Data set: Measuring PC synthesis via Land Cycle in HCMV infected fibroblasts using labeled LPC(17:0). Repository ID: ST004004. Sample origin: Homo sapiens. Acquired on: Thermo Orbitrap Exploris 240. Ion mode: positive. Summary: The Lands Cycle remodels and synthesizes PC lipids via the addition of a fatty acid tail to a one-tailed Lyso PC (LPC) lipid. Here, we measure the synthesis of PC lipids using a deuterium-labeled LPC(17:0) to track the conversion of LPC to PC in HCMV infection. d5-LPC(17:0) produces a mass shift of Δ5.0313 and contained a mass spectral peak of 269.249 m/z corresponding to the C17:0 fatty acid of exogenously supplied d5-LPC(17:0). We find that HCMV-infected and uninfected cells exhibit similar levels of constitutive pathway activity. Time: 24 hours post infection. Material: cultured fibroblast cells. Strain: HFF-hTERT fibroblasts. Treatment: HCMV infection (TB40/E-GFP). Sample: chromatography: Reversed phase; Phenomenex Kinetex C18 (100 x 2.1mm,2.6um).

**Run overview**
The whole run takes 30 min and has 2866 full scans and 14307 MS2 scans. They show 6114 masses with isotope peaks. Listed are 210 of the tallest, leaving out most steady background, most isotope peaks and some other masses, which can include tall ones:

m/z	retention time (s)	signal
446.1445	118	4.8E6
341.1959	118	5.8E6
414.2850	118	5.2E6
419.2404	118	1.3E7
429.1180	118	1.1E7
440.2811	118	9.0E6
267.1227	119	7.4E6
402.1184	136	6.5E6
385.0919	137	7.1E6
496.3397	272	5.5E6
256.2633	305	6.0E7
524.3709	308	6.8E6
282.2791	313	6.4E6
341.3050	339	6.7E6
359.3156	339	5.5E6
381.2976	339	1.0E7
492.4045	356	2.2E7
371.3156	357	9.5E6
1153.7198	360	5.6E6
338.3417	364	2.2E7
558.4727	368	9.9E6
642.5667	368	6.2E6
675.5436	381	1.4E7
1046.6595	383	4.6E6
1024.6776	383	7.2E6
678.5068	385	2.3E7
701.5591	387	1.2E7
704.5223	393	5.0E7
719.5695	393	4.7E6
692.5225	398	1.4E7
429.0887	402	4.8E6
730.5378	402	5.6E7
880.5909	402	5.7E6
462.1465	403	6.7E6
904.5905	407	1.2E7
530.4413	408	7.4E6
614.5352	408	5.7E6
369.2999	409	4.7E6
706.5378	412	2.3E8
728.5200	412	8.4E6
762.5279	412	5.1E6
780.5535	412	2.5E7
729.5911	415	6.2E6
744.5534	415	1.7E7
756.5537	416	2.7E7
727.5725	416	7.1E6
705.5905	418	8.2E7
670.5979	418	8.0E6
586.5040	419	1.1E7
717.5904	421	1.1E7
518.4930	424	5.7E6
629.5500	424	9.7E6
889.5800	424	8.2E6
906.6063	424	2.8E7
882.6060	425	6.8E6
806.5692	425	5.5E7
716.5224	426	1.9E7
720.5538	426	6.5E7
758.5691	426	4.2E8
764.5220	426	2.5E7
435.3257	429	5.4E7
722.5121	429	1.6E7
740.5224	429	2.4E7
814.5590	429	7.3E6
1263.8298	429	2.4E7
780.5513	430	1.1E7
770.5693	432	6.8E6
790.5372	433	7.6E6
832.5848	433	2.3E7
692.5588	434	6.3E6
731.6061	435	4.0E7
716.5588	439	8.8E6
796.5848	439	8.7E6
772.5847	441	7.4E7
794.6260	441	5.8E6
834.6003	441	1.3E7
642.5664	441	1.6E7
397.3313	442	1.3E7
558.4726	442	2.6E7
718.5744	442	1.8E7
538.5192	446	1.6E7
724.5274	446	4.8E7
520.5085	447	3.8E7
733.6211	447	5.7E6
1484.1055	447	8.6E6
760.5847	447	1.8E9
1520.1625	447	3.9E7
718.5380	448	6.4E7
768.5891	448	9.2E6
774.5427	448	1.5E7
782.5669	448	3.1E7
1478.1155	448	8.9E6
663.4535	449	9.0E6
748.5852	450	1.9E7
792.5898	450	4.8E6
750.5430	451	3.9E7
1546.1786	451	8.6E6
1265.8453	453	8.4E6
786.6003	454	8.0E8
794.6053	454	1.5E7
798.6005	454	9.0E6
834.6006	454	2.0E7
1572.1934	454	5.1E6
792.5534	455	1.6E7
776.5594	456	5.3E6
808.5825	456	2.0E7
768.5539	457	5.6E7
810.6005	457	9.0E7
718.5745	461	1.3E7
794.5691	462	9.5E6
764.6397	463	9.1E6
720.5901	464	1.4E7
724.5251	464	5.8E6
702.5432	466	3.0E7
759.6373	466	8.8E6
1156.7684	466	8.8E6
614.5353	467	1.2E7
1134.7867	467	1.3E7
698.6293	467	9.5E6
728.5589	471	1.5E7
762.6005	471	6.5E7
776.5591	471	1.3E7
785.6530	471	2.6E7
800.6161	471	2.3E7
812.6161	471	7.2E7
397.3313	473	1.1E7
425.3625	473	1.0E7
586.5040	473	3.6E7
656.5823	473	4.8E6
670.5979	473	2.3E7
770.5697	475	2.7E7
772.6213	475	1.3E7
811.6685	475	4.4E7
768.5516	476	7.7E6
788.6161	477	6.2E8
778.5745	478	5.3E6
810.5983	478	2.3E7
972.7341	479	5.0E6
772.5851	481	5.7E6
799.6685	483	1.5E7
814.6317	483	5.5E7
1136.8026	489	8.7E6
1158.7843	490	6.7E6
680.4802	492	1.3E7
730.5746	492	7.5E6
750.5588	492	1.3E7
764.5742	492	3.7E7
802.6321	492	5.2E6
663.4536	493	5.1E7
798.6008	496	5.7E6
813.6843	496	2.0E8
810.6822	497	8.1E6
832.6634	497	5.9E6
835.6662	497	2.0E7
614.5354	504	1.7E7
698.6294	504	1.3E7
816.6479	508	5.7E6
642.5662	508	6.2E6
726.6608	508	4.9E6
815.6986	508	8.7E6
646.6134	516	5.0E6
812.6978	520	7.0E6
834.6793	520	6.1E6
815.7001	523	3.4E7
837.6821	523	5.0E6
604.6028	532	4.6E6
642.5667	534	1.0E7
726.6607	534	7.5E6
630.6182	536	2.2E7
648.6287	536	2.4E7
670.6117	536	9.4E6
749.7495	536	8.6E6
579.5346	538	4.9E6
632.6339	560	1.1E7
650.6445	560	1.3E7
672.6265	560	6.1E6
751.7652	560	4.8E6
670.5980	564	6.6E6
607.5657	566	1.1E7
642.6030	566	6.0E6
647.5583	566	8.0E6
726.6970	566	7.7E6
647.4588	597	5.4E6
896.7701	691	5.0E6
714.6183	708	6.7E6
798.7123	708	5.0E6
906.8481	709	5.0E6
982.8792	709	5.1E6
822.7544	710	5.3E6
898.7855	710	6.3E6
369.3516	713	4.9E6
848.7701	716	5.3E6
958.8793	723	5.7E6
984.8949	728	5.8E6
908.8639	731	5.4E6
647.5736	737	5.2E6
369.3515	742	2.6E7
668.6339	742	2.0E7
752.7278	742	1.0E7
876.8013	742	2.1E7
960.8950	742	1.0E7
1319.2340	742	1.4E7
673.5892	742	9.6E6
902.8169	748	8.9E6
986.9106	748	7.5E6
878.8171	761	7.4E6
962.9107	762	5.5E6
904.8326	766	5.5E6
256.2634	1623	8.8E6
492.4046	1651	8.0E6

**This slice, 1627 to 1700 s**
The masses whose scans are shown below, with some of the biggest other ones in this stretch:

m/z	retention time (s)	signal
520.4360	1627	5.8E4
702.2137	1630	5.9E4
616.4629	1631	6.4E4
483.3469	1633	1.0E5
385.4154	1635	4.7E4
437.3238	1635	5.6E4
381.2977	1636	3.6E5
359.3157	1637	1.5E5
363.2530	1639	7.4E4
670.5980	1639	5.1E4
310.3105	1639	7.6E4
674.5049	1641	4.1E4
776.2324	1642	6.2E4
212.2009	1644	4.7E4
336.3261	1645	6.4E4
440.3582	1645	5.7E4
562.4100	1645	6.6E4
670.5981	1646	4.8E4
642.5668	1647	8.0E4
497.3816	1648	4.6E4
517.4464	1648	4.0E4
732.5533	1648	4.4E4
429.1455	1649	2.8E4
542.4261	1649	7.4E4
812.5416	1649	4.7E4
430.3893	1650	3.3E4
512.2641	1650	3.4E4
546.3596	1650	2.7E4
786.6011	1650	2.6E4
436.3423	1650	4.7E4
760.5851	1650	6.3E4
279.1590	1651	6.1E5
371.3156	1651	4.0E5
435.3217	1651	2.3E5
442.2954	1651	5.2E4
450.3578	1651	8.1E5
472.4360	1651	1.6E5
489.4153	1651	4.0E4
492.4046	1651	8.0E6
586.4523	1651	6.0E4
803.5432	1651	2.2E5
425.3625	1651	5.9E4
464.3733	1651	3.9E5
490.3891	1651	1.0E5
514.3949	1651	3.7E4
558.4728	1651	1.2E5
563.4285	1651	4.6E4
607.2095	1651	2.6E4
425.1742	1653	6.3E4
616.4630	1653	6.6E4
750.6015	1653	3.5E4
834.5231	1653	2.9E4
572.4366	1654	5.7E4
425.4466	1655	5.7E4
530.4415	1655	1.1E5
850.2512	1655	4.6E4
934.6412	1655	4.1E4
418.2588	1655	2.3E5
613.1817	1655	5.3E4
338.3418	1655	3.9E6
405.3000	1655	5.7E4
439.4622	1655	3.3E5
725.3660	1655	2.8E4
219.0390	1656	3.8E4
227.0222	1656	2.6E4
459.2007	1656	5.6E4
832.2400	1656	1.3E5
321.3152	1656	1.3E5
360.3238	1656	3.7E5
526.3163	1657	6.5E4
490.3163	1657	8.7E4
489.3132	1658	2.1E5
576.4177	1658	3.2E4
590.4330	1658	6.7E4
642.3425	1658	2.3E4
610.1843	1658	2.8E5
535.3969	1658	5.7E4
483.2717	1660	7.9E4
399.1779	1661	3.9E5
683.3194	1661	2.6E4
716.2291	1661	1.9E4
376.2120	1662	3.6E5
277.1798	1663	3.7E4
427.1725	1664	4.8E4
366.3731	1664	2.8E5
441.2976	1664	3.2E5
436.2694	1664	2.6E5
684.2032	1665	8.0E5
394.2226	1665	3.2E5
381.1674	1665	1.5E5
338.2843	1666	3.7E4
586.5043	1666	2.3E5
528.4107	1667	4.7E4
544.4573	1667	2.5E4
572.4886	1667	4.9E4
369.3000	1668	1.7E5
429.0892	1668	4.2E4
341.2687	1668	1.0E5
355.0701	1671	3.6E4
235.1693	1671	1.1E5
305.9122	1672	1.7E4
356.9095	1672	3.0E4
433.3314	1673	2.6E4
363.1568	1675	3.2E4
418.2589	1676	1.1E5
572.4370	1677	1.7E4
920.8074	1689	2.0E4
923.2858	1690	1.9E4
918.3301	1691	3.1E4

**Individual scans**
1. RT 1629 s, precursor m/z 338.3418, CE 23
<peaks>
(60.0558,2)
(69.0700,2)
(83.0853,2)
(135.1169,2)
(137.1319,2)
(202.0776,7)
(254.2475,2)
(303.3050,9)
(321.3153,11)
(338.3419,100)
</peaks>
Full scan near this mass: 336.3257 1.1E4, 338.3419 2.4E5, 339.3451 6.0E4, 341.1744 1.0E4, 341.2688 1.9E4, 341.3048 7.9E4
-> Tentatively the lipid FA 22:1 amide (C22H43NO, [M+H]+).
Annotated peaks:
  69.0700 = C5H9+
  83.0853 = C6H11+
  135.1169 = C10H15+
  137.1319 = C10H17+
  254.2475 = C16H32NO+
  303.3050 = C22H39+
  321.3153 = C22H41O+
  338.3419 = C22H44NO+ (precursor)

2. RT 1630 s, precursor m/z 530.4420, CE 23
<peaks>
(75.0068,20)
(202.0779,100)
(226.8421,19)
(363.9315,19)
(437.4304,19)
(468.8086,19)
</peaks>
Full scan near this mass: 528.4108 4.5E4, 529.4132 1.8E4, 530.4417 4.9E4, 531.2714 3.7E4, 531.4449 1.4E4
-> Ion formula probably C30H60NO6+. This scan alone may not settle the call.

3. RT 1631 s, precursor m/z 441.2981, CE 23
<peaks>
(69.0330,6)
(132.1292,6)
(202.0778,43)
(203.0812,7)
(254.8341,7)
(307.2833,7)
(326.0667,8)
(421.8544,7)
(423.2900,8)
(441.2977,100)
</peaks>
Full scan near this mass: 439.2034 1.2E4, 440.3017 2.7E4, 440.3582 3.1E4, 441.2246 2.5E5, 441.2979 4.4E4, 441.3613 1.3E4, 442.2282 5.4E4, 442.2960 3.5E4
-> Ion formula probably C28H41O4+. May be an in-source fragment. The spectrum may be mixed.
Annotated peaks:
  69.0330 = C4H5O+
  423.2900 = C28H39O3+
  441.2977 = C28H41O4+ (precursor)

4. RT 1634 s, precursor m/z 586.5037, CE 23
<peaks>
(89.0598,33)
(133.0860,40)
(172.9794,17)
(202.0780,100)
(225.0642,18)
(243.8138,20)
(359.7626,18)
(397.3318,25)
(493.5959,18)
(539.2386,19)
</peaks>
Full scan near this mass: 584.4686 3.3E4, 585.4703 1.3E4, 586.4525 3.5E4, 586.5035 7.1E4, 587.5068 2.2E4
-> Ion formula probably C34H68NO6+.

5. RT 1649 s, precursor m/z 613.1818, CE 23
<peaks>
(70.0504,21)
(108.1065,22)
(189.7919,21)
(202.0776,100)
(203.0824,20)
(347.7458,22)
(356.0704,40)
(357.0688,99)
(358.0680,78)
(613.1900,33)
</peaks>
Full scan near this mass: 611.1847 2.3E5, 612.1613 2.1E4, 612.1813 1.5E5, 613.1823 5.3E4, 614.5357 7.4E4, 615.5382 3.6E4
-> Formula candidates: C33H29N2O10+, score 0.09.

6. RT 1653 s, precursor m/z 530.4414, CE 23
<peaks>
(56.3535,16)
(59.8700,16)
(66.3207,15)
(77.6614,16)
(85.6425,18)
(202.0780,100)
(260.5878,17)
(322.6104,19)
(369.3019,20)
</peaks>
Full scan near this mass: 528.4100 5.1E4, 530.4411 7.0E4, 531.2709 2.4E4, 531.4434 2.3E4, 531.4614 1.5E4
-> Ion formula probably C30H60NO6+. This scan alone may not settle the call.

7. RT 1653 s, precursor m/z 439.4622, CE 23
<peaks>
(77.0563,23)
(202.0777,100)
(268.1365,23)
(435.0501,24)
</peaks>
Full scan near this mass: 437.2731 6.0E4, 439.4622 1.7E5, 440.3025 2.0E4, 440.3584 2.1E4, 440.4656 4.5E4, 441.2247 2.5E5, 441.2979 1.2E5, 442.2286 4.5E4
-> Ion formula probably C28H59N2O+.

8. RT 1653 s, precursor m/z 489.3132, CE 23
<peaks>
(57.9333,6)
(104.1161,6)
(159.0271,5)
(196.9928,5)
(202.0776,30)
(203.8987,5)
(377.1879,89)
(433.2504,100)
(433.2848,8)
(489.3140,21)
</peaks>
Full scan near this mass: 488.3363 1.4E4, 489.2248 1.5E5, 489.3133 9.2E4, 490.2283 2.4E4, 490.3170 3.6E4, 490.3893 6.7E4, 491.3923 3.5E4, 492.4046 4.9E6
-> Ion formula probably C29H46O4P+. This scan alone may not settle the call. The spectrum may be mixed.
Annotated peaks:
  377.1879 = C21H30O4P+
  433.2504 = C25H38O4P+
  489.3140 = C29H46O4P+ (precursor)

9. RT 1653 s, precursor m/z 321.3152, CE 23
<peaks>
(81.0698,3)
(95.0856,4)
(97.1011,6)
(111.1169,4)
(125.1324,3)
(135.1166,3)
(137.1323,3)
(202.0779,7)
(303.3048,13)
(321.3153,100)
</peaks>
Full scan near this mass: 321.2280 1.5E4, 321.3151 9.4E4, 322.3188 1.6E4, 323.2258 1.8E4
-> This mass peaks at the same time as that of scan 1, and together they fit one molecule, C22H43NO, as [M+H]+ there and [M+H-NH3]+ here. Going by this scan only: Probably FA 22:1, C22H42O2, as [M+H-H2O]+.
Annotated peaks:
  81.0698 = C6H9+
  95.0856 = C7H11+
  97.1011 = C7H13+
  111.1169 = C8H15+
  125.1324 = C9H17+
  135.1166 = C10H15+
  137.1323 = C10H17+
  303.3048 = C22H39+
  321.3153 = C22H41O+ (precursor)

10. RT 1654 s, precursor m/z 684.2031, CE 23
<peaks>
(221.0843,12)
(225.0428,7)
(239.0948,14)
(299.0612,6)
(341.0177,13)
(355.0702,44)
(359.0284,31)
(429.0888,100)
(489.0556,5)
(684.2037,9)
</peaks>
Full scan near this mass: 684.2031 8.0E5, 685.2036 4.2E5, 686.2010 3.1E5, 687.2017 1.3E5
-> Reads as siloxane background ion.

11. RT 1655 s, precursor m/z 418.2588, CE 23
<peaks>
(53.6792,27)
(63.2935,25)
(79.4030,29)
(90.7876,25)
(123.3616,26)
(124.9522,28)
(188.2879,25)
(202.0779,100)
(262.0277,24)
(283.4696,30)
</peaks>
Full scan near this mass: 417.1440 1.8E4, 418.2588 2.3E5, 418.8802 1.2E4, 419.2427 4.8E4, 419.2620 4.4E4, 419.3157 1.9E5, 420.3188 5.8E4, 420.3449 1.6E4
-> Ion formula probably C24H36NO5+. Another ion of the same compound would help confirm this. Some main peaks are unassigned, so the spectrum may be mixed.

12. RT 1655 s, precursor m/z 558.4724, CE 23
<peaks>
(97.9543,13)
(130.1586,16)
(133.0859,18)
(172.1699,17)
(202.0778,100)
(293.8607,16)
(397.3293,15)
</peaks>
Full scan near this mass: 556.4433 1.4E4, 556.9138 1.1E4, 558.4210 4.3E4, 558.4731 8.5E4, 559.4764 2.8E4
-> Ion formula probably C32H64NO6+.

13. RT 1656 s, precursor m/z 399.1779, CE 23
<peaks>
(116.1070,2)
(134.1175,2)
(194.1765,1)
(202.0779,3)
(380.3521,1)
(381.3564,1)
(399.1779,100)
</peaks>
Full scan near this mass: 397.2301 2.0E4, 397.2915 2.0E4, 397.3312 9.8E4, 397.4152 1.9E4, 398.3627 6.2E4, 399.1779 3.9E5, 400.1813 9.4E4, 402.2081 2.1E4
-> Ion formula probably C21H28NaO6+. Another ion of the same compound would help confirm this.

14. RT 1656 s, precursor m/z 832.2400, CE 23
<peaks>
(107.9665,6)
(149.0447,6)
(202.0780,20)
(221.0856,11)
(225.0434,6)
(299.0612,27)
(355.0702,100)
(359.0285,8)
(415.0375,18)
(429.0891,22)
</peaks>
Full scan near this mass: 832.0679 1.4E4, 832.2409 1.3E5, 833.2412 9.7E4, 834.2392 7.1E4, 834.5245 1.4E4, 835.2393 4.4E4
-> Reads as siloxane background ion.

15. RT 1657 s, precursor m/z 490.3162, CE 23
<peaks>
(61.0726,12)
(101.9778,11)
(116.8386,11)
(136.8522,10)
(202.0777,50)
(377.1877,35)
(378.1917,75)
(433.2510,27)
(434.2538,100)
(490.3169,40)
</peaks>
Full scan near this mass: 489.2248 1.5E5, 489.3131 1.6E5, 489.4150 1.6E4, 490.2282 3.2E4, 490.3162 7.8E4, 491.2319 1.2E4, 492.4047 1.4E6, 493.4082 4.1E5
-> Ion formula probably C29H46O4P+. The selected precursor is its M+1 isotope peak.

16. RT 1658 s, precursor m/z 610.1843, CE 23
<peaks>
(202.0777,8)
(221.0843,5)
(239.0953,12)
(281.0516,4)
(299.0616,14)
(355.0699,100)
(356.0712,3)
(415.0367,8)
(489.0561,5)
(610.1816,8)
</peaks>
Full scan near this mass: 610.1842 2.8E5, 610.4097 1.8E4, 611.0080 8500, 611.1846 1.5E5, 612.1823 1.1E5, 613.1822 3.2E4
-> Reads as siloxane background ion.

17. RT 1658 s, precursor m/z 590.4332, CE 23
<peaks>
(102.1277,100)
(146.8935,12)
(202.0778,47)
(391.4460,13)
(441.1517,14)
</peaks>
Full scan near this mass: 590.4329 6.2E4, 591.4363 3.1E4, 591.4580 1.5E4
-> Formula candidates: C35H61NO4P+, score 0.11.

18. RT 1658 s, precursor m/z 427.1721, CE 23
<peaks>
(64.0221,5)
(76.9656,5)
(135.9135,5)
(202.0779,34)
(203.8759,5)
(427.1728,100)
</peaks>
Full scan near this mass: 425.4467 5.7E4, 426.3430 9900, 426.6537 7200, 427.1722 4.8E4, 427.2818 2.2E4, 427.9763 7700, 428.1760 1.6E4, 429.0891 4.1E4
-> Ion formula probably C22H28NaO7+. Another ion of the same compound would help confirm this.

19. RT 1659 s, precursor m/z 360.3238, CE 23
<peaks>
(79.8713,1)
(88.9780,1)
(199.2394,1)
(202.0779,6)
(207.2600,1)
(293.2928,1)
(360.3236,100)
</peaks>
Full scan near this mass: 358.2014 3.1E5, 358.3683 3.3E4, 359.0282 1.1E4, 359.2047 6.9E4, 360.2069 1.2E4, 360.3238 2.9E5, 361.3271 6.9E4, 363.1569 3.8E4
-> This mass peaks at the same time as that of scan 1, and the two masses fit one molecule, C22H43NO, as [M+H]+ there and [M+Na]+ here. So this ion is probably C22H43NNaO+.

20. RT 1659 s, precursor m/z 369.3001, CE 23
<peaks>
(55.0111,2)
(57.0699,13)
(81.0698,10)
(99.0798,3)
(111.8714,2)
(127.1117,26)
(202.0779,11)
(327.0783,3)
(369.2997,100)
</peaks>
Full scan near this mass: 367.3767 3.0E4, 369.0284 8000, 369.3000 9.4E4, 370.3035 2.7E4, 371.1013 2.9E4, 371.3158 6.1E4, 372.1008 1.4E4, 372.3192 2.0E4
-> Ion formula probably C22H41O4+.
Annotated peaks:
  57.0699 = C4H9+
  81.0698 = C6H9+
  99.0798 = C6H11O+
  127.1117 = C8H15O+
  369.2997 = C22H41O4+ (precursor)

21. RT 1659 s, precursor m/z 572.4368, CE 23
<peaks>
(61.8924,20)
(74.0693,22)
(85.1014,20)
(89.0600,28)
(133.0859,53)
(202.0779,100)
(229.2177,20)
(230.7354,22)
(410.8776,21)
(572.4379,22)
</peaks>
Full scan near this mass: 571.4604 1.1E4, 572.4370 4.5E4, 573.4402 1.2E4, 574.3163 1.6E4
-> Ion formula probably C28H62NO10+.

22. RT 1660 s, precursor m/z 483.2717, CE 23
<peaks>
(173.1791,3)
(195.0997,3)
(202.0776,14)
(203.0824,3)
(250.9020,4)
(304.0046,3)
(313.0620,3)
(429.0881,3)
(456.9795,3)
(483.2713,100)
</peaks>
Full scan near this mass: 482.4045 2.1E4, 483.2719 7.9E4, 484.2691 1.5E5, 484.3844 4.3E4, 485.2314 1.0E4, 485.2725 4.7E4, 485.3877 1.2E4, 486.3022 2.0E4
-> Ion formula probably C27H40NaO6+. Another ion of the same compound would help confirm this.

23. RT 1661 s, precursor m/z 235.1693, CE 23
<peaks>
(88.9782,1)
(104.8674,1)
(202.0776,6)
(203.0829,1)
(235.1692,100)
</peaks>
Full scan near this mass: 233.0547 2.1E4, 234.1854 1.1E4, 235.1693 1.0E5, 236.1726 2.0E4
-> Ion formula probably C15H23O2+. This scan alone may not settle the call.

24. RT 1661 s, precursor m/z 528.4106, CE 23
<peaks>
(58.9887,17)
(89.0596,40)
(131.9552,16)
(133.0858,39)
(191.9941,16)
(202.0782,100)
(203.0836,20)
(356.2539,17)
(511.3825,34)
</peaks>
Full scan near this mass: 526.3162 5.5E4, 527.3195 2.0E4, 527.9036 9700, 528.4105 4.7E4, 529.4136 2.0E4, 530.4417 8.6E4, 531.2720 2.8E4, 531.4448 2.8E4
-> C26H58NO9+; most likely C26H54O9 as [M+NH4]+. No structure assigned.

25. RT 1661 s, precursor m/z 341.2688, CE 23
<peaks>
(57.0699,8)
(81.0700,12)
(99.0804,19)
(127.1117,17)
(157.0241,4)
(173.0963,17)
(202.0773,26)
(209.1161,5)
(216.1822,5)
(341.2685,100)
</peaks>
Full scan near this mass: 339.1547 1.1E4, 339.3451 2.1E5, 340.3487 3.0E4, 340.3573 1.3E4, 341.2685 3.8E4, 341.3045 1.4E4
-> Ion formula C20H37O4+; adduct and structure open.
Annotated peaks:
  57.0699 = C4H9+
  81.0700 = C6H9+
  99.0804 = C6H11O+
  127.1117 = C8H15O+
  173.0963 = C12H13O+
  341.2685 = C20H37O4+ (precursor)

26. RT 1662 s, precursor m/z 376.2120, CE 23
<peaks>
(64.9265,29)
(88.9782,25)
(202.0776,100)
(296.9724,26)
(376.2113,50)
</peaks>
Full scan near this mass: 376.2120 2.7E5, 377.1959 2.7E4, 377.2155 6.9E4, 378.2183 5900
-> Ion formula probably C21H30NO5+.

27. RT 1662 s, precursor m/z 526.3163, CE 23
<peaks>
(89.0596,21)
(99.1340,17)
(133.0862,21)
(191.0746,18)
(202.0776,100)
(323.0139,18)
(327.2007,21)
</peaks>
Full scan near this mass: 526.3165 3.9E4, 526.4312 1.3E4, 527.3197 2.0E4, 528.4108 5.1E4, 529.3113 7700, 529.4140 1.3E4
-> No confident match or formula.

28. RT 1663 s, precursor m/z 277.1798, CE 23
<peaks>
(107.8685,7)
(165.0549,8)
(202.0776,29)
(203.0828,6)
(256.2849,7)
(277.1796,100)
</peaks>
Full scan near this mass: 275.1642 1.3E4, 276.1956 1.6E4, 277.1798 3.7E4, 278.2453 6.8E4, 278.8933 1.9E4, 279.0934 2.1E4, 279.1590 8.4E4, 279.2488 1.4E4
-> Ion formula probably C17H25O3+. This scan alone may not settle the call.

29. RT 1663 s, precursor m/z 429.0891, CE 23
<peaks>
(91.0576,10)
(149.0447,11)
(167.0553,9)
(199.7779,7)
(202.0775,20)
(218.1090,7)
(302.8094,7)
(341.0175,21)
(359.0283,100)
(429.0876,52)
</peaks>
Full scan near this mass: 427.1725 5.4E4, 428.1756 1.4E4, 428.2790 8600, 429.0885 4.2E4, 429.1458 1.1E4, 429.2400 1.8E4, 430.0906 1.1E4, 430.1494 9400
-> Reads as siloxane background ion.

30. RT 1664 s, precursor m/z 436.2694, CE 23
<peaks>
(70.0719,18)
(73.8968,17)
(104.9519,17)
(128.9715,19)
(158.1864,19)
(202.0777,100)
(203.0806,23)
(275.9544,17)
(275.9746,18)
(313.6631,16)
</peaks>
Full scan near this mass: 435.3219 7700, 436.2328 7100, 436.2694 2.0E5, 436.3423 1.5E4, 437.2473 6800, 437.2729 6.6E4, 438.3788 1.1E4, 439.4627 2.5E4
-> Ion formula probably C24H38NO6+. Some main peaks are unassigned, so the spectrum may be mixed.

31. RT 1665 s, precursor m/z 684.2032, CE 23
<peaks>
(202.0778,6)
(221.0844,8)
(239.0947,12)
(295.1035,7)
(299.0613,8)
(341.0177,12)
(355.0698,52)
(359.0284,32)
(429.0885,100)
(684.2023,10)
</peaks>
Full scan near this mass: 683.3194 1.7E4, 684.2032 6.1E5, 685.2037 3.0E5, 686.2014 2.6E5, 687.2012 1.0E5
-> Reads as siloxane background ion.

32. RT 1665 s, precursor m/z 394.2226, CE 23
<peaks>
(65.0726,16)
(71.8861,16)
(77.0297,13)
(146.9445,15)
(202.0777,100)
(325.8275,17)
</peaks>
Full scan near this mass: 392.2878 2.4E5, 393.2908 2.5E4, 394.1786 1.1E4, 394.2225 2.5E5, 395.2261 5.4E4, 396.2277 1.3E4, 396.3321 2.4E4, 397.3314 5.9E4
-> Formula candidates: C21H32NO6+, score 0.10.

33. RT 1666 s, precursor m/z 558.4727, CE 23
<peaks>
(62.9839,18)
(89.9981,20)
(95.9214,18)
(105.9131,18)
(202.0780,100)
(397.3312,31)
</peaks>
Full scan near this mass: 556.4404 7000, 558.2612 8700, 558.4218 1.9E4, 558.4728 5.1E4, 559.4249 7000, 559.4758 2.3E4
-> Ion formula probably C32H64NO6+.

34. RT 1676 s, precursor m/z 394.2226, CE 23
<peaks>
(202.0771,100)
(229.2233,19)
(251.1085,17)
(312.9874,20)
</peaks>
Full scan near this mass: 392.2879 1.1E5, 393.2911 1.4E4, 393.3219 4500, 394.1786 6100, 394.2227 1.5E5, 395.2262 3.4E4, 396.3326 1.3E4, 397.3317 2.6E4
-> Ion formula probably C21H32NO6+.

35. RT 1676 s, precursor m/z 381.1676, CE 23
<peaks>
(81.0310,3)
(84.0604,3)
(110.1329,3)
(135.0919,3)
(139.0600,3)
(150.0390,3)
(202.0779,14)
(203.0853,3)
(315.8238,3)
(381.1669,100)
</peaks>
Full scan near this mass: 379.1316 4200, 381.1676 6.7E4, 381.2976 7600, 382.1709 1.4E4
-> Ion formula probably C21H26NaO5+. Another ion of the same compound would help confirm this.
Annotated peaks:
  81.0310 = C3H6NaO+
  139.0600 = C4H11O5+
  203.0853 = C16H11+
  381.1669 = C21H26NaO5+ (precursor)

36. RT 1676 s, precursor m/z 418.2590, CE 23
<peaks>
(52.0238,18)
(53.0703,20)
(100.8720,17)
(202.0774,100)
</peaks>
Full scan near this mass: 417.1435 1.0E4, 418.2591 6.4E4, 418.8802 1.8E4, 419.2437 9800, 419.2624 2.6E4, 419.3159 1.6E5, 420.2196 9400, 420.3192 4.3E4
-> Ion formula probably C24H36NO5+.

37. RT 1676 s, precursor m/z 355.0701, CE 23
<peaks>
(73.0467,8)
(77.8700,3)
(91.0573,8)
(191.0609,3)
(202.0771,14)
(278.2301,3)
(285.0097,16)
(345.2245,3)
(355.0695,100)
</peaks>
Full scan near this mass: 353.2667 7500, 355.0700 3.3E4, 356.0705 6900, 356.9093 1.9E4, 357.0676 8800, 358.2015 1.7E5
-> Reads as siloxane background ion.

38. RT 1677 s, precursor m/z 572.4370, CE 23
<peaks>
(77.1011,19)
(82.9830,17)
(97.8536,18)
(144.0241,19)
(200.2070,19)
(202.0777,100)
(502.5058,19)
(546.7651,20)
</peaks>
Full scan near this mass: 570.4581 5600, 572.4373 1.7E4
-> Ion formula probably C28H62NO10+. This scan alone may not settle the call. Some main peaks are unassigned, so the spectrum may be mixed.

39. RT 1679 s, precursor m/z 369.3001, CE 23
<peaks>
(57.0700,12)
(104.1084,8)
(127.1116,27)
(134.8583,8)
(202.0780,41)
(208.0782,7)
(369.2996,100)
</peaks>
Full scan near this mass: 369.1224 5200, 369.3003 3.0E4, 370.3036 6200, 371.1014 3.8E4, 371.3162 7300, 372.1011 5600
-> Ion formula probably C22H41O4+.

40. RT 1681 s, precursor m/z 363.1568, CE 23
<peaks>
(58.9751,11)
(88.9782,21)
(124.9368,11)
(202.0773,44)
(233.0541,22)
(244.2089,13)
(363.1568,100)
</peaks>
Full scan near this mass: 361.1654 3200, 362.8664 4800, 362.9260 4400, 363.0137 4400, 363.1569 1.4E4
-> Ion formula probably C21H24NaO4+. Another ion of the same compound would help confirm this.

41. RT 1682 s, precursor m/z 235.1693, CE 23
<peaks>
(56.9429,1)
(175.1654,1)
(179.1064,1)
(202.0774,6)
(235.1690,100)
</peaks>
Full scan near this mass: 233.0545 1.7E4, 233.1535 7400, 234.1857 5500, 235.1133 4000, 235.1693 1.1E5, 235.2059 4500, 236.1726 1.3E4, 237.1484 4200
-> Ion formula probably C15H23O2+.

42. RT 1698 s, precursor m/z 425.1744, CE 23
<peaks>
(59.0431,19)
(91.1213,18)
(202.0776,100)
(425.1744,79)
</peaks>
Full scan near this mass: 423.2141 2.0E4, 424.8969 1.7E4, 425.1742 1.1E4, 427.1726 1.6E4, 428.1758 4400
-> Ion formula probably C28H25O4+. The spectrum may be mixed.
Chance of each structure for C28H24O4 [M+H]+:
  COC(OC)(C(=O)c1ccccc1)C1C=CC(c2ccccc2)=C(c2ccccc2)C1=O (10%)
  other (90%)

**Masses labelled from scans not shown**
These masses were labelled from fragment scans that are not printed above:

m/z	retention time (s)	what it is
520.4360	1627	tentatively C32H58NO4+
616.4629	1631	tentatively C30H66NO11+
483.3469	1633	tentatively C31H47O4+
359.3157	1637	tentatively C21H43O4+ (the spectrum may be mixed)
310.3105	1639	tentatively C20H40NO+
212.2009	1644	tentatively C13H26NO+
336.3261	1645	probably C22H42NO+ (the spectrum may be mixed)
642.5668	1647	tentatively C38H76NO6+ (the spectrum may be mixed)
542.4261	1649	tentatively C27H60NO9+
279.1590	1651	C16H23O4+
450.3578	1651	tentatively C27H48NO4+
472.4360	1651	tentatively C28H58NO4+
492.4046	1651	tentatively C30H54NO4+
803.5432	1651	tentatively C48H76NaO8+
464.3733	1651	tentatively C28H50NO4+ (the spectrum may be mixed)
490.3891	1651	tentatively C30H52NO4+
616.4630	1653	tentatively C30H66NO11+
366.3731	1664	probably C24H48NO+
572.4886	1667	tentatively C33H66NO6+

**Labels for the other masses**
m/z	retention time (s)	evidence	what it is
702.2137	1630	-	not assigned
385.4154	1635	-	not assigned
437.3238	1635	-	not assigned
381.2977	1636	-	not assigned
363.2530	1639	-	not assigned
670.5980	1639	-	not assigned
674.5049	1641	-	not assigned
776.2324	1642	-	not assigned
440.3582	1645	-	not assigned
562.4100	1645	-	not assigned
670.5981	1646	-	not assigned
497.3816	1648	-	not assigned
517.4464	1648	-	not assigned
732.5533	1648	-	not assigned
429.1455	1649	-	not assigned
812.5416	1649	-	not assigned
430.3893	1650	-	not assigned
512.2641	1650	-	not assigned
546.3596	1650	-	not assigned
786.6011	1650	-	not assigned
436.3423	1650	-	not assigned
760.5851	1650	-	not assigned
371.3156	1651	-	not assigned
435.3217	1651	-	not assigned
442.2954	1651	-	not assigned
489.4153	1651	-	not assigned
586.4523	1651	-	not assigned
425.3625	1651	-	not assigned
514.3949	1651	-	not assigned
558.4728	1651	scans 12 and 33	tentatively C32H64NO6+
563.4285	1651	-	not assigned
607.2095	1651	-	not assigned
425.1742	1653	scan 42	tentatively C28H25O4+ (the spectrum may be mixed)
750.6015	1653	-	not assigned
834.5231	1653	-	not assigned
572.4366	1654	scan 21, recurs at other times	tentatively C28H62NO10+ (perhaps background, or a peak's tail)
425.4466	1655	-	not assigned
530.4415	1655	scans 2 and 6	tentatively C30H60NO6+
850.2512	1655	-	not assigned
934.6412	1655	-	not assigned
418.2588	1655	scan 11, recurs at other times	tentatively C24H36NO5+ (the spectrum may be mixed) (perhaps background, or a peak's tail)
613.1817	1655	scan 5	not assigned
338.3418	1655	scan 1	tentatively FA 22:1 amide, C22H43NO [M+H]+, usually a lab contaminant
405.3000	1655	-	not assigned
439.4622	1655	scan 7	tentatively C28H59N2O+
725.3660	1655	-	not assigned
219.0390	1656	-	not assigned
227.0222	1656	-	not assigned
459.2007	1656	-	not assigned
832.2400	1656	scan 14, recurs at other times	probably a siloxane background ion (perhaps background, or a peak's tail)
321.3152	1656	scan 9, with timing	likely FA 22:1, C22H42O2 [M+H-H2O]+, though it may just be [M+H-NH3]+ of the molecule that gives 338.3418 (tentatively FA 22:1 amide), usually a lab contaminant
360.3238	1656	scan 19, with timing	probably [M+Na]+ of the molecule that gives 338.3418 (tentatively FA 22:1 amide), usually a lab contaminant
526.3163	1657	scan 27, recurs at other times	not assigned (perhaps background, or a peak's tail)
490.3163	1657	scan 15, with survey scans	probably an isotope peak of 489.3132
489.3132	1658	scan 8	tentatively C29H46O4P+ (the spectrum may be mixed)
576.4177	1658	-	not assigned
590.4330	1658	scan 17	not assigned
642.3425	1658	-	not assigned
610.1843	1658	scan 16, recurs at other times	probably a siloxane background ion (perhaps background, or a peak's tail)
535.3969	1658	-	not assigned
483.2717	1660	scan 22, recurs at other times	tentatively C27H40NaO6+ (perhaps background, or a peak's tail)
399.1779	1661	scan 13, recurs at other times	tentatively C21H28NaO6+ (perhaps background, or a peak's tail)
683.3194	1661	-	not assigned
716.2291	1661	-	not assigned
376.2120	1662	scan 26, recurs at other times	tentatively C21H30NO5+ (perhaps background, or a peak's tail)
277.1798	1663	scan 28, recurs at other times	tentatively C17H25O3+ (perhaps background, or a peak's tail)
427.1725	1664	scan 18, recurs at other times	tentatively C22H28NaO7+ (perhaps background, or a peak's tail)
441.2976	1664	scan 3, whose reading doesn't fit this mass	not assigned
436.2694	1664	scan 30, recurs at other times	tentatively C24H38NO6+ (the spectrum may be mixed) (perhaps background, or a peak's tail)
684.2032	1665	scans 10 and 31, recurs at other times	probably a siloxane background ion (perhaps background, or a peak's tail)
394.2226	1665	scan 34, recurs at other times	tentatively C21H32NO6+ (perhaps background, or a peak's tail)
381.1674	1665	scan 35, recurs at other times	tentatively C21H26NaO5+ (perhaps background, or a peak's tail)
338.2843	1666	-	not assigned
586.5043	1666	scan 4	tentatively C34H68NO6+
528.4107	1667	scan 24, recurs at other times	probably C26H54O9 [M+NH4]+ (perhaps background, or a peak's tail)
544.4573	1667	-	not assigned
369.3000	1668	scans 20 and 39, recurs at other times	tentatively C22H41O4+ (perhaps background, or a peak's tail)
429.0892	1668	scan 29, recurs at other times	probably a siloxane background ion (perhaps background, or a peak's tail)
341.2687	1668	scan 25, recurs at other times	C20H37O4+ (perhaps background, or a peak's tail)
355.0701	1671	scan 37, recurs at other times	probably a siloxane background ion (perhaps background, or a peak's tail)
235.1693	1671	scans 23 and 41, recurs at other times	tentatively C15H23O2+ (perhaps background, or a peak's tail)
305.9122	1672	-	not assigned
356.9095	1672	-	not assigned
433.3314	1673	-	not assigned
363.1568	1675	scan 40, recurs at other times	tentatively C21H24NaO4+ (perhaps background, or a peak's tail)
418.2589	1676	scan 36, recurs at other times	tentatively C24H36NO5+ (perhaps background, or a peak's tail)
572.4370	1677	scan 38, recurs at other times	tentatively C28H62NO10+ (the spectrum may be mixed) (perhaps background, or a peak's tail)
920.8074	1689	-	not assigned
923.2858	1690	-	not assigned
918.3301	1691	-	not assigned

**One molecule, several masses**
- At 1655 s, 2 masses probably come from one molecule, tentatively FA 22:1 amide (C22H43NO), usually a lab contaminant: 338.3418 [M+H]+ and 360.3238 [M+Na]+.